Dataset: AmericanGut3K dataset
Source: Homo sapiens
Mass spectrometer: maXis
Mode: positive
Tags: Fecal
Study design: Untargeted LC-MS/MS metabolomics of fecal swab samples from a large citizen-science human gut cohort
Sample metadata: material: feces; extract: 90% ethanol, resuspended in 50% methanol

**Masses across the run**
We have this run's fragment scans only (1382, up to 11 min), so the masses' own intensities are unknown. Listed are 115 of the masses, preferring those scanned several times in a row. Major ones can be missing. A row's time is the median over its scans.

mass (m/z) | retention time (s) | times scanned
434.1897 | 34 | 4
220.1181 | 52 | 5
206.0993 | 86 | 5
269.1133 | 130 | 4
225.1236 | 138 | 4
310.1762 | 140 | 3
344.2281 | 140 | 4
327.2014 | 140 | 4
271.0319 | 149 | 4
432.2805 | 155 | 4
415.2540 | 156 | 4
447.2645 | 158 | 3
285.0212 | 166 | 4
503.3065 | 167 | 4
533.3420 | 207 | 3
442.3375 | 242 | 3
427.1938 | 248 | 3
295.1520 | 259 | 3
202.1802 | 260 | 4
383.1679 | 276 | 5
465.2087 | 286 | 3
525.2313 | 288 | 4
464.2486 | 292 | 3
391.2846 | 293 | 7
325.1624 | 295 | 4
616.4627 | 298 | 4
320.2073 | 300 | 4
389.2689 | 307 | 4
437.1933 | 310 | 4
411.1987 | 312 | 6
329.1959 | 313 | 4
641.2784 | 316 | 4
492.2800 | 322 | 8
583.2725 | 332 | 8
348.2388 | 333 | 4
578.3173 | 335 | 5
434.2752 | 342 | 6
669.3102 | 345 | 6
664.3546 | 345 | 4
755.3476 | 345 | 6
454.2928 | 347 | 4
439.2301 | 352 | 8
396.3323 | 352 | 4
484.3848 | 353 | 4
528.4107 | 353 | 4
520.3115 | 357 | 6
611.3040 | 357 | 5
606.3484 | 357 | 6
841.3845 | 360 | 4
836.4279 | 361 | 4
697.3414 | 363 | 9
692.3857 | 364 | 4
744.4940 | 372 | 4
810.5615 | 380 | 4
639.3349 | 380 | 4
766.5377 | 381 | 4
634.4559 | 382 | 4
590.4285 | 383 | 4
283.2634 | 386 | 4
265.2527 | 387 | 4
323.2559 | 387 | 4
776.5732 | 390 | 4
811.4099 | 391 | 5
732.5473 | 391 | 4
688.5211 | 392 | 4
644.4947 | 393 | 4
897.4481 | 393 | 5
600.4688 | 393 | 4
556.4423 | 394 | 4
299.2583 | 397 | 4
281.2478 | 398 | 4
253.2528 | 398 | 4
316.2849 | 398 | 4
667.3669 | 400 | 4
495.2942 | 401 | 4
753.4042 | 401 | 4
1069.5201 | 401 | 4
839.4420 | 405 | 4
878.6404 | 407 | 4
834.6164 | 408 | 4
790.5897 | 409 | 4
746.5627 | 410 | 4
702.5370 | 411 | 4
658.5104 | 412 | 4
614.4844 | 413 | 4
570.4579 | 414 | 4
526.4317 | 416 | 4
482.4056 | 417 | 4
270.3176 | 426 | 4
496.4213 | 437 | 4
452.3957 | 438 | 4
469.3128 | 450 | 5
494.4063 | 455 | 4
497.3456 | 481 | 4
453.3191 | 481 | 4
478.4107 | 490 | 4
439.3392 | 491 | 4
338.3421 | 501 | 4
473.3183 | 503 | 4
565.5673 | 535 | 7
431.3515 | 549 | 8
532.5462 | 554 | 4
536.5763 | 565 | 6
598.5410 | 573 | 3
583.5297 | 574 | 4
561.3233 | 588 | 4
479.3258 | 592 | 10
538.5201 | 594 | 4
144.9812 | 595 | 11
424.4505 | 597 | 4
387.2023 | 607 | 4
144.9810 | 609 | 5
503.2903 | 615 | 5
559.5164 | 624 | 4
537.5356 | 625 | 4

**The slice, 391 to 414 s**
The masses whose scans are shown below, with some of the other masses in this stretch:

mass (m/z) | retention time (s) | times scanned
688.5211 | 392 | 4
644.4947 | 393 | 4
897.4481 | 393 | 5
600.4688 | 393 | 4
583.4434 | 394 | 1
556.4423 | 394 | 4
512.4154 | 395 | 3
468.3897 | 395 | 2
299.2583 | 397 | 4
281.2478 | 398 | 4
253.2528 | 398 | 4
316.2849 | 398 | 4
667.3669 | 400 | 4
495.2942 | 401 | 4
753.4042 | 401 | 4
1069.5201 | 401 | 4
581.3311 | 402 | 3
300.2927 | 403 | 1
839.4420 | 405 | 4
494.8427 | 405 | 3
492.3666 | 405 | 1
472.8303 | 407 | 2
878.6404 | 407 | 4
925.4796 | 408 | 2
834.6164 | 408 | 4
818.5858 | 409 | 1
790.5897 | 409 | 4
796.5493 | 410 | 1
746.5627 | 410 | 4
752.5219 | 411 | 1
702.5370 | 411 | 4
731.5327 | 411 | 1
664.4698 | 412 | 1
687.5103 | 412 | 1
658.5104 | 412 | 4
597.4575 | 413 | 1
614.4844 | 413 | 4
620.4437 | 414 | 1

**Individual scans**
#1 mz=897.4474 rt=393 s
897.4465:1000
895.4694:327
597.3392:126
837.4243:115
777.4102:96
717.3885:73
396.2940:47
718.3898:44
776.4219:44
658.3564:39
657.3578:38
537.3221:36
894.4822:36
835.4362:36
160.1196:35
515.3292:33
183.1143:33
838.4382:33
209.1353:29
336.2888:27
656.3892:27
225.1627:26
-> Tentative composition C43H70NaO18+. A better scan would help confirm this.

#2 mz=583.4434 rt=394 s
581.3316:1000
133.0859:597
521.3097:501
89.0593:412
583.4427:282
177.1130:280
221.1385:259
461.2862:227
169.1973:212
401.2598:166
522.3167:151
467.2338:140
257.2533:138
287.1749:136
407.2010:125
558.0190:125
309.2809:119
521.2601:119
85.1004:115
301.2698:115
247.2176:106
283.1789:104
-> Tentative composition C30H63O10+. Some main peaks are unassigned, so the spectrum may be mixed.

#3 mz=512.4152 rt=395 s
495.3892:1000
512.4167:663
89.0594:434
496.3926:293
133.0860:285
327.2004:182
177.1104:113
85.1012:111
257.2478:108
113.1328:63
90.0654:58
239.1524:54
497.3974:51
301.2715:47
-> [M+NH4]+ of C26H54O8; a weak lead is Dodecylheptaglycol, CCCCCCCCCCCCOCCOCCOCCOCCOCCOCCOCCO or something close to it. Class: Organooxygen compounds.
Peaks:
  85.1012: C6H13+
  89.0594: C4H9O2+
  113.1328: C8H17+
  133.0860: C6H13O3+
  257.2478: C16H33O2+
  327.2004: C14H31O8+
  495.3892: C26H55O8+
  512.4167: C26H58NO8+ precursor

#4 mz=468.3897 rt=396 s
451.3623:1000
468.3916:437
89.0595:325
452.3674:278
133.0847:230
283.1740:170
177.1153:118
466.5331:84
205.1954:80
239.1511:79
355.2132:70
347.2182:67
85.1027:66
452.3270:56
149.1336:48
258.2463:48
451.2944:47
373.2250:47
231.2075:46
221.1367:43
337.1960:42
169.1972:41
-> [M+NH4]+ of C24H50O7; a weak lead is Hexaethylene glycol monododecyl ether, CCCCCCCCCCCCOCCOCCOCCOCCOCCOCCO or something close to it.
Peaks:
  177.1153: C11H15NO+•
  205.1954: C15H25+
  283.1740: C12H27O7+
  451.3623: C24H51O7+
  468.3916: C24H54NO7+ precursor

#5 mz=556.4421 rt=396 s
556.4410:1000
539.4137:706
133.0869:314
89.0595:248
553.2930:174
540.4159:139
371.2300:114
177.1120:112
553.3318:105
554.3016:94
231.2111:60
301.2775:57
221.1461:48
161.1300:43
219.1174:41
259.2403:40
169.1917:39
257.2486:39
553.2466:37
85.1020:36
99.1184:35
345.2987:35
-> Ion C28H62NO9+, likely [M+NH4]+ of C28H58O9; structure open. A better scan would help confirm this.
Chance of each structure for C28H58O9 [M+NH4]+:
  Octaethylene glycol monododecyl ether, CCCCCCCCCCCCOCCOCCOCCOCCOCCOCCOCCOCCO 40%
  CCCCCCOCCOCCOCCOCCOCCOCCOCCOCCOCCCCCC 3%
  none of these 57%
Peaks:
  85.1020: C6H13+
  89.0595: C4H9O2+
  177.1120: C8H17O4+
  231.2111: C17H27+
  257.2486: C16H33O2+
  259.2403: C19H31+
  539.4137: C28H59O9+
  556.4410: C28H62NO9+ precursor

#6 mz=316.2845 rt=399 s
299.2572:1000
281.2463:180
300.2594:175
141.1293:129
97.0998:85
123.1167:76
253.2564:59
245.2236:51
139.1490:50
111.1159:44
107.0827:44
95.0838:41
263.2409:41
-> Tentative composition C18H38NO3+. This ion alone may not settle the call.
Peaks:
  111.1159: C8H15+
  123.1167: C9H15+
  281.2463: C18H33O2+
  299.2572: C18H35O3+

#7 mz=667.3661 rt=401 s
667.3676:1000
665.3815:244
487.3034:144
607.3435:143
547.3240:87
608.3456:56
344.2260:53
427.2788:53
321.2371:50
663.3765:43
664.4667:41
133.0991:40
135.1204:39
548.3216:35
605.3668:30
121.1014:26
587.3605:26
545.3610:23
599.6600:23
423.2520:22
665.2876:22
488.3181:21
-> Losses from the precursor: C2H4O2 to 607.3435, C6H12O6 to 487.3034. Low-mass fragments fit 121.1014 C9H13+. Formula: undetermined. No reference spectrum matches.

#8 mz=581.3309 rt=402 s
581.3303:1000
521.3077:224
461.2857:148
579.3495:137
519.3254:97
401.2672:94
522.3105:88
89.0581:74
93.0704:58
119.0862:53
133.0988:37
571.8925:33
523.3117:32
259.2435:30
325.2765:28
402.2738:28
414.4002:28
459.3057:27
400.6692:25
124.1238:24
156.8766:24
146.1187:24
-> Tentative composition C31H49O10+. A better scan would help confirm this.

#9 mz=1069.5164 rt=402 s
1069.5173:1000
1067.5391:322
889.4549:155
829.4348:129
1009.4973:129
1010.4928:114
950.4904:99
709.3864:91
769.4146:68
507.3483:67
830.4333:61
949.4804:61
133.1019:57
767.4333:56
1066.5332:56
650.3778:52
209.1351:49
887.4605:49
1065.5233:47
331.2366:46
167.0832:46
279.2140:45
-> Tentative composition C51H82NaO22+.
Peaks:
  133.1019: C10H13+
  507.3483: C33H47O4+
  650.3778: C37H55NaO8+•
  889.4549: C45H70NaO16+
  950.4904: C49H74O18+•
  1069.5173: C51H82NaO22+ precursor

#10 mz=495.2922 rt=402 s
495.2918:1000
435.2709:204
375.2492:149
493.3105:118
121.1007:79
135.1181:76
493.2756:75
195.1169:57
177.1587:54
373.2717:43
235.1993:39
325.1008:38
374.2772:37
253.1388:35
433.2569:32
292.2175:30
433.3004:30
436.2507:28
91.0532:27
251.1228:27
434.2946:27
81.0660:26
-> Tentative composition C25H44NaO8+.

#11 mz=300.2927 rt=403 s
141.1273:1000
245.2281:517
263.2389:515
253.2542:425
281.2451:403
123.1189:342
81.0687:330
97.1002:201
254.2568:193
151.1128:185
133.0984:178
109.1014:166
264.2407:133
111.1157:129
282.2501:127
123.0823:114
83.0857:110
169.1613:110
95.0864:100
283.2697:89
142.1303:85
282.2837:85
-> Low-mass fragments fit 97.1002 C7H13+, 83.0857 C6H11+. Formula: undetermined. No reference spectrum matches.

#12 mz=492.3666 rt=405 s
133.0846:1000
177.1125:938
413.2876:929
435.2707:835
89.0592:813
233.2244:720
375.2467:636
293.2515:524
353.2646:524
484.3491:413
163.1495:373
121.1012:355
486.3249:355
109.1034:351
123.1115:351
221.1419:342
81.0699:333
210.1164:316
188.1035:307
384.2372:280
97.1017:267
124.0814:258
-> Low-mass fragments fit 121.1012 C9H13+, 97.1017 C7H13+, 89.0592 C4H9O2+, 81.0699 C6H9+. Possible markers: 89.0592 (polyethylene glycol unit). Formula: undetermined. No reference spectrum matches.

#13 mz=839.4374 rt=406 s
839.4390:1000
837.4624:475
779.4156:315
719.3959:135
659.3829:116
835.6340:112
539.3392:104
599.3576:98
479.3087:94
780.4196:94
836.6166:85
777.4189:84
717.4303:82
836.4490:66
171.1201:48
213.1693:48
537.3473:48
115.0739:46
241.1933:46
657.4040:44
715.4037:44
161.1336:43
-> Tentative composition C41H68NaO16+. A better scan would help confirm this.

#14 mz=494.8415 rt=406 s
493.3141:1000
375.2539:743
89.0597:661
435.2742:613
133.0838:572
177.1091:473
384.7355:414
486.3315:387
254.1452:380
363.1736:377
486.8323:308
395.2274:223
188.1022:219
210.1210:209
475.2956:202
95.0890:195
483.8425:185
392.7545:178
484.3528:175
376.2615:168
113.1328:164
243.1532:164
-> Low-mass fragments fit 113.1328 C8H17+, 89.0597 C4H9O2+. Possible markers: 89.0597 (polyethylene glycol unit). Formula: undetermined. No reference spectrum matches.

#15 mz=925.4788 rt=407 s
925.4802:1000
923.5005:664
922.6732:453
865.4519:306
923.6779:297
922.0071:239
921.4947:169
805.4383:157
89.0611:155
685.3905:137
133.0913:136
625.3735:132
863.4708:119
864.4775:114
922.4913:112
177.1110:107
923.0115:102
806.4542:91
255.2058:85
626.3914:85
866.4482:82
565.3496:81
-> Tentative composition C45H74NaO18+. A better scan would help confirm this.

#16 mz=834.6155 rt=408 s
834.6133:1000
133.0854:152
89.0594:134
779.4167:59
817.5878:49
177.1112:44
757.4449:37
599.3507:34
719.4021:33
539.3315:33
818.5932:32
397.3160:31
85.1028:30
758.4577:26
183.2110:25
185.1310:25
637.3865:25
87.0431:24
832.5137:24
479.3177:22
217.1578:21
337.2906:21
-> Tentative composition C41H88NO15+.
Peaks:
  87.0431: C4H7O2+
  89.0594: C4H9O2+
  133.0854: C6H13O3+
  177.1112: C8H17O4+
  183.2110: C13H27+
  185.1310: C14H17+
  217.1578: C15H21O+
  817.5878: C41H85O15+
  834.6133: C41H88NO15+ precursor

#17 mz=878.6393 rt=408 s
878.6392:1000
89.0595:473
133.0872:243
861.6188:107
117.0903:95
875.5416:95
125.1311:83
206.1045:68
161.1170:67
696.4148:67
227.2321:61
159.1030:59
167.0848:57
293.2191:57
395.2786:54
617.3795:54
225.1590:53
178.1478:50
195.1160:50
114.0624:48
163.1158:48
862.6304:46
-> Tentative composition C43H92NO16+. A better scan would help confirm this.

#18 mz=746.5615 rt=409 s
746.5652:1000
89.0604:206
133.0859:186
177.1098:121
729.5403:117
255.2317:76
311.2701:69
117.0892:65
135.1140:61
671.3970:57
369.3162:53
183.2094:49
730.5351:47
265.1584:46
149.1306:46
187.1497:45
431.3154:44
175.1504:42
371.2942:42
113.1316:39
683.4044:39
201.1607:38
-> Tentative composition C37H80NO13+. A better scan would help confirm this.

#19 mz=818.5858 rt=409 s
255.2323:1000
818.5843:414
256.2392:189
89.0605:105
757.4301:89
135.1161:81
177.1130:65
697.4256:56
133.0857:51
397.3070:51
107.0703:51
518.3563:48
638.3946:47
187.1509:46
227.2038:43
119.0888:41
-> [M+NH4]+ of C40H80O15; a weak lead is CCCCCCCCCCCCCC(=O)OCCOCCOCCOCCOCCOCCOCCOCCOCCOCCOCCOCCOCCO or something close to it. A better scan would help confirm this.
Peaks:
  89.0605: C4H9O2+
  107.0703: C4H11O3+
  133.0857: C6H13O3+
  135.1161: C10H15+
  255.2323: C16H31O2+
  397.3070: C27H41O2+
  818.5843: C40H84NO15+ precursor

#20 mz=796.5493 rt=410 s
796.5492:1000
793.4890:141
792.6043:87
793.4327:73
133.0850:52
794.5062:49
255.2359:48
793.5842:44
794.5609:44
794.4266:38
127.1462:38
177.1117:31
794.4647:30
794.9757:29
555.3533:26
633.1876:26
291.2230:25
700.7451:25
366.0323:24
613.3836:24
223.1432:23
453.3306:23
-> Tentative composition C44H79NO9P+. The call may need more than this one scan.

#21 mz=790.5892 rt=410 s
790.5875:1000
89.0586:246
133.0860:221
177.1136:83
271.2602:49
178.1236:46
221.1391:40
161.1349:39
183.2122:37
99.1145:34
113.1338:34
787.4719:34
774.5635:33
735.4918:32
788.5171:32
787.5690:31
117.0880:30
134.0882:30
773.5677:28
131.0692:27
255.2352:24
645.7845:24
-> The ion is C39H84NO14+. Class: Organooxygen compounds. A better scan would help confirm this.
Peaks:
  89.0586: C4H9O2+
  131.0692: C6H11O3+
  133.0860: C6H13O3+
  177.1136: C11H15NO+•
  221.1391: C10H21O5+
  790.5875: C39H84NO14+ precursor

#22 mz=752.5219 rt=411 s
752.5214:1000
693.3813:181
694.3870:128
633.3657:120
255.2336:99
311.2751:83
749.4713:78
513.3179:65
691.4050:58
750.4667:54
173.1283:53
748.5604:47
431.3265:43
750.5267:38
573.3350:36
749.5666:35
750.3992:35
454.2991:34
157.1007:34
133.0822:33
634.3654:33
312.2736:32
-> Tentative composition C42H75NO8P+. A better scan would help confirm this.

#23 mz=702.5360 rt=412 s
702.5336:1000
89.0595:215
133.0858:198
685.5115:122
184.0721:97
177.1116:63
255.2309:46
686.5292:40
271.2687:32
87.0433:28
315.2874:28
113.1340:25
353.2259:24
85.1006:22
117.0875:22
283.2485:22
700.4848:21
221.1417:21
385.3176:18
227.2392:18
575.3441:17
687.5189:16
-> Low-mass fragments fit 89.0595 C4H9O2+, 87.0433 C4H7O2+, 85.1006 C6H13+. Possible markers: 89.0595 (polyethylene glycol unit). Formula: undetermined. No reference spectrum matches.

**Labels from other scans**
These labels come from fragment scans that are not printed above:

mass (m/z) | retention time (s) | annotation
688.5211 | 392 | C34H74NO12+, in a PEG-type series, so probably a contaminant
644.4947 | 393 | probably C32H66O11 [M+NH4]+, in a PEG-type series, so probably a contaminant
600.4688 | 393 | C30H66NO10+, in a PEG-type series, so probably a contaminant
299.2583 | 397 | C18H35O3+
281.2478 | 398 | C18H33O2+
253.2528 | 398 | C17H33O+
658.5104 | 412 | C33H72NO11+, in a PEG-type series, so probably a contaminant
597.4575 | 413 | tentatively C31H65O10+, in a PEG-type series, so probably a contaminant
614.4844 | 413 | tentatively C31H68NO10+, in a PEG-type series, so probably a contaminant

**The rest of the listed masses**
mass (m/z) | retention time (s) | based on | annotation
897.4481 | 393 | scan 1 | tentatively C43H70NaO18+
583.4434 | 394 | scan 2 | tentatively C30H63O10+ (the spectrum may be mixed)
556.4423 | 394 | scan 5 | probably C28H58O9 [M+NH4]+, in a PEG-type series, so probably a contaminant
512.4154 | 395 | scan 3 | tentatively Dodecylheptaglycol or an isomer, C26H54O8 [M+NH4]+, usually a lab contaminant
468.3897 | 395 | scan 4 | tentatively Hexaethylene glycol monododecyl ether or an isomer, C24H50O7 [M+NH4]+, usually a lab contaminant
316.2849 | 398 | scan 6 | tentatively C18H38NO3+
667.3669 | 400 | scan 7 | unknown
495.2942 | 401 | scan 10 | tentatively C25H44NaO8+
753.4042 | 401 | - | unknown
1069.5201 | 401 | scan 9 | tentatively C51H82NaO22+
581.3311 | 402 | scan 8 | tentatively C31H49O10+
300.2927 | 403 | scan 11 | unknown
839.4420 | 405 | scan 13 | tentatively C41H68NaO16+
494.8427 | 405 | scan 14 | unknown
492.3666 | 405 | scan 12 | unknown
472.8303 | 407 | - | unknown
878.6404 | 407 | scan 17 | tentatively C43H92NO16+, in a PEG-type series, so probably a contaminant
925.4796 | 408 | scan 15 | tentatively C45H74NaO18+
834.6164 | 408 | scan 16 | tentatively C41H88NO15+, in a PEG-type series, so probably a contaminant
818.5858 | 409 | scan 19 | tentatively CCCCCCCCCCCCCC(=O)OCCOCCOCCOCCOCCOCCOCCOCCOCCOCCOCCOCCOCCO or an isomer, C40H80O15 [M+NH4]+, usually a lab contaminant
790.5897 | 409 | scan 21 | probably C39H84NO14+, in a PEG-type series, so probably a contaminant
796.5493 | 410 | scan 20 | tentatively C44H79NO9P+
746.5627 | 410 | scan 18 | tentatively C37H80NO13+, in a PEG-type series, so probably a contaminant
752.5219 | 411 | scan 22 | tentatively C42H75NO8P+
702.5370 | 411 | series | probably an ethoxylated polymer, one of a series 44.026 Da apart in neutral mass
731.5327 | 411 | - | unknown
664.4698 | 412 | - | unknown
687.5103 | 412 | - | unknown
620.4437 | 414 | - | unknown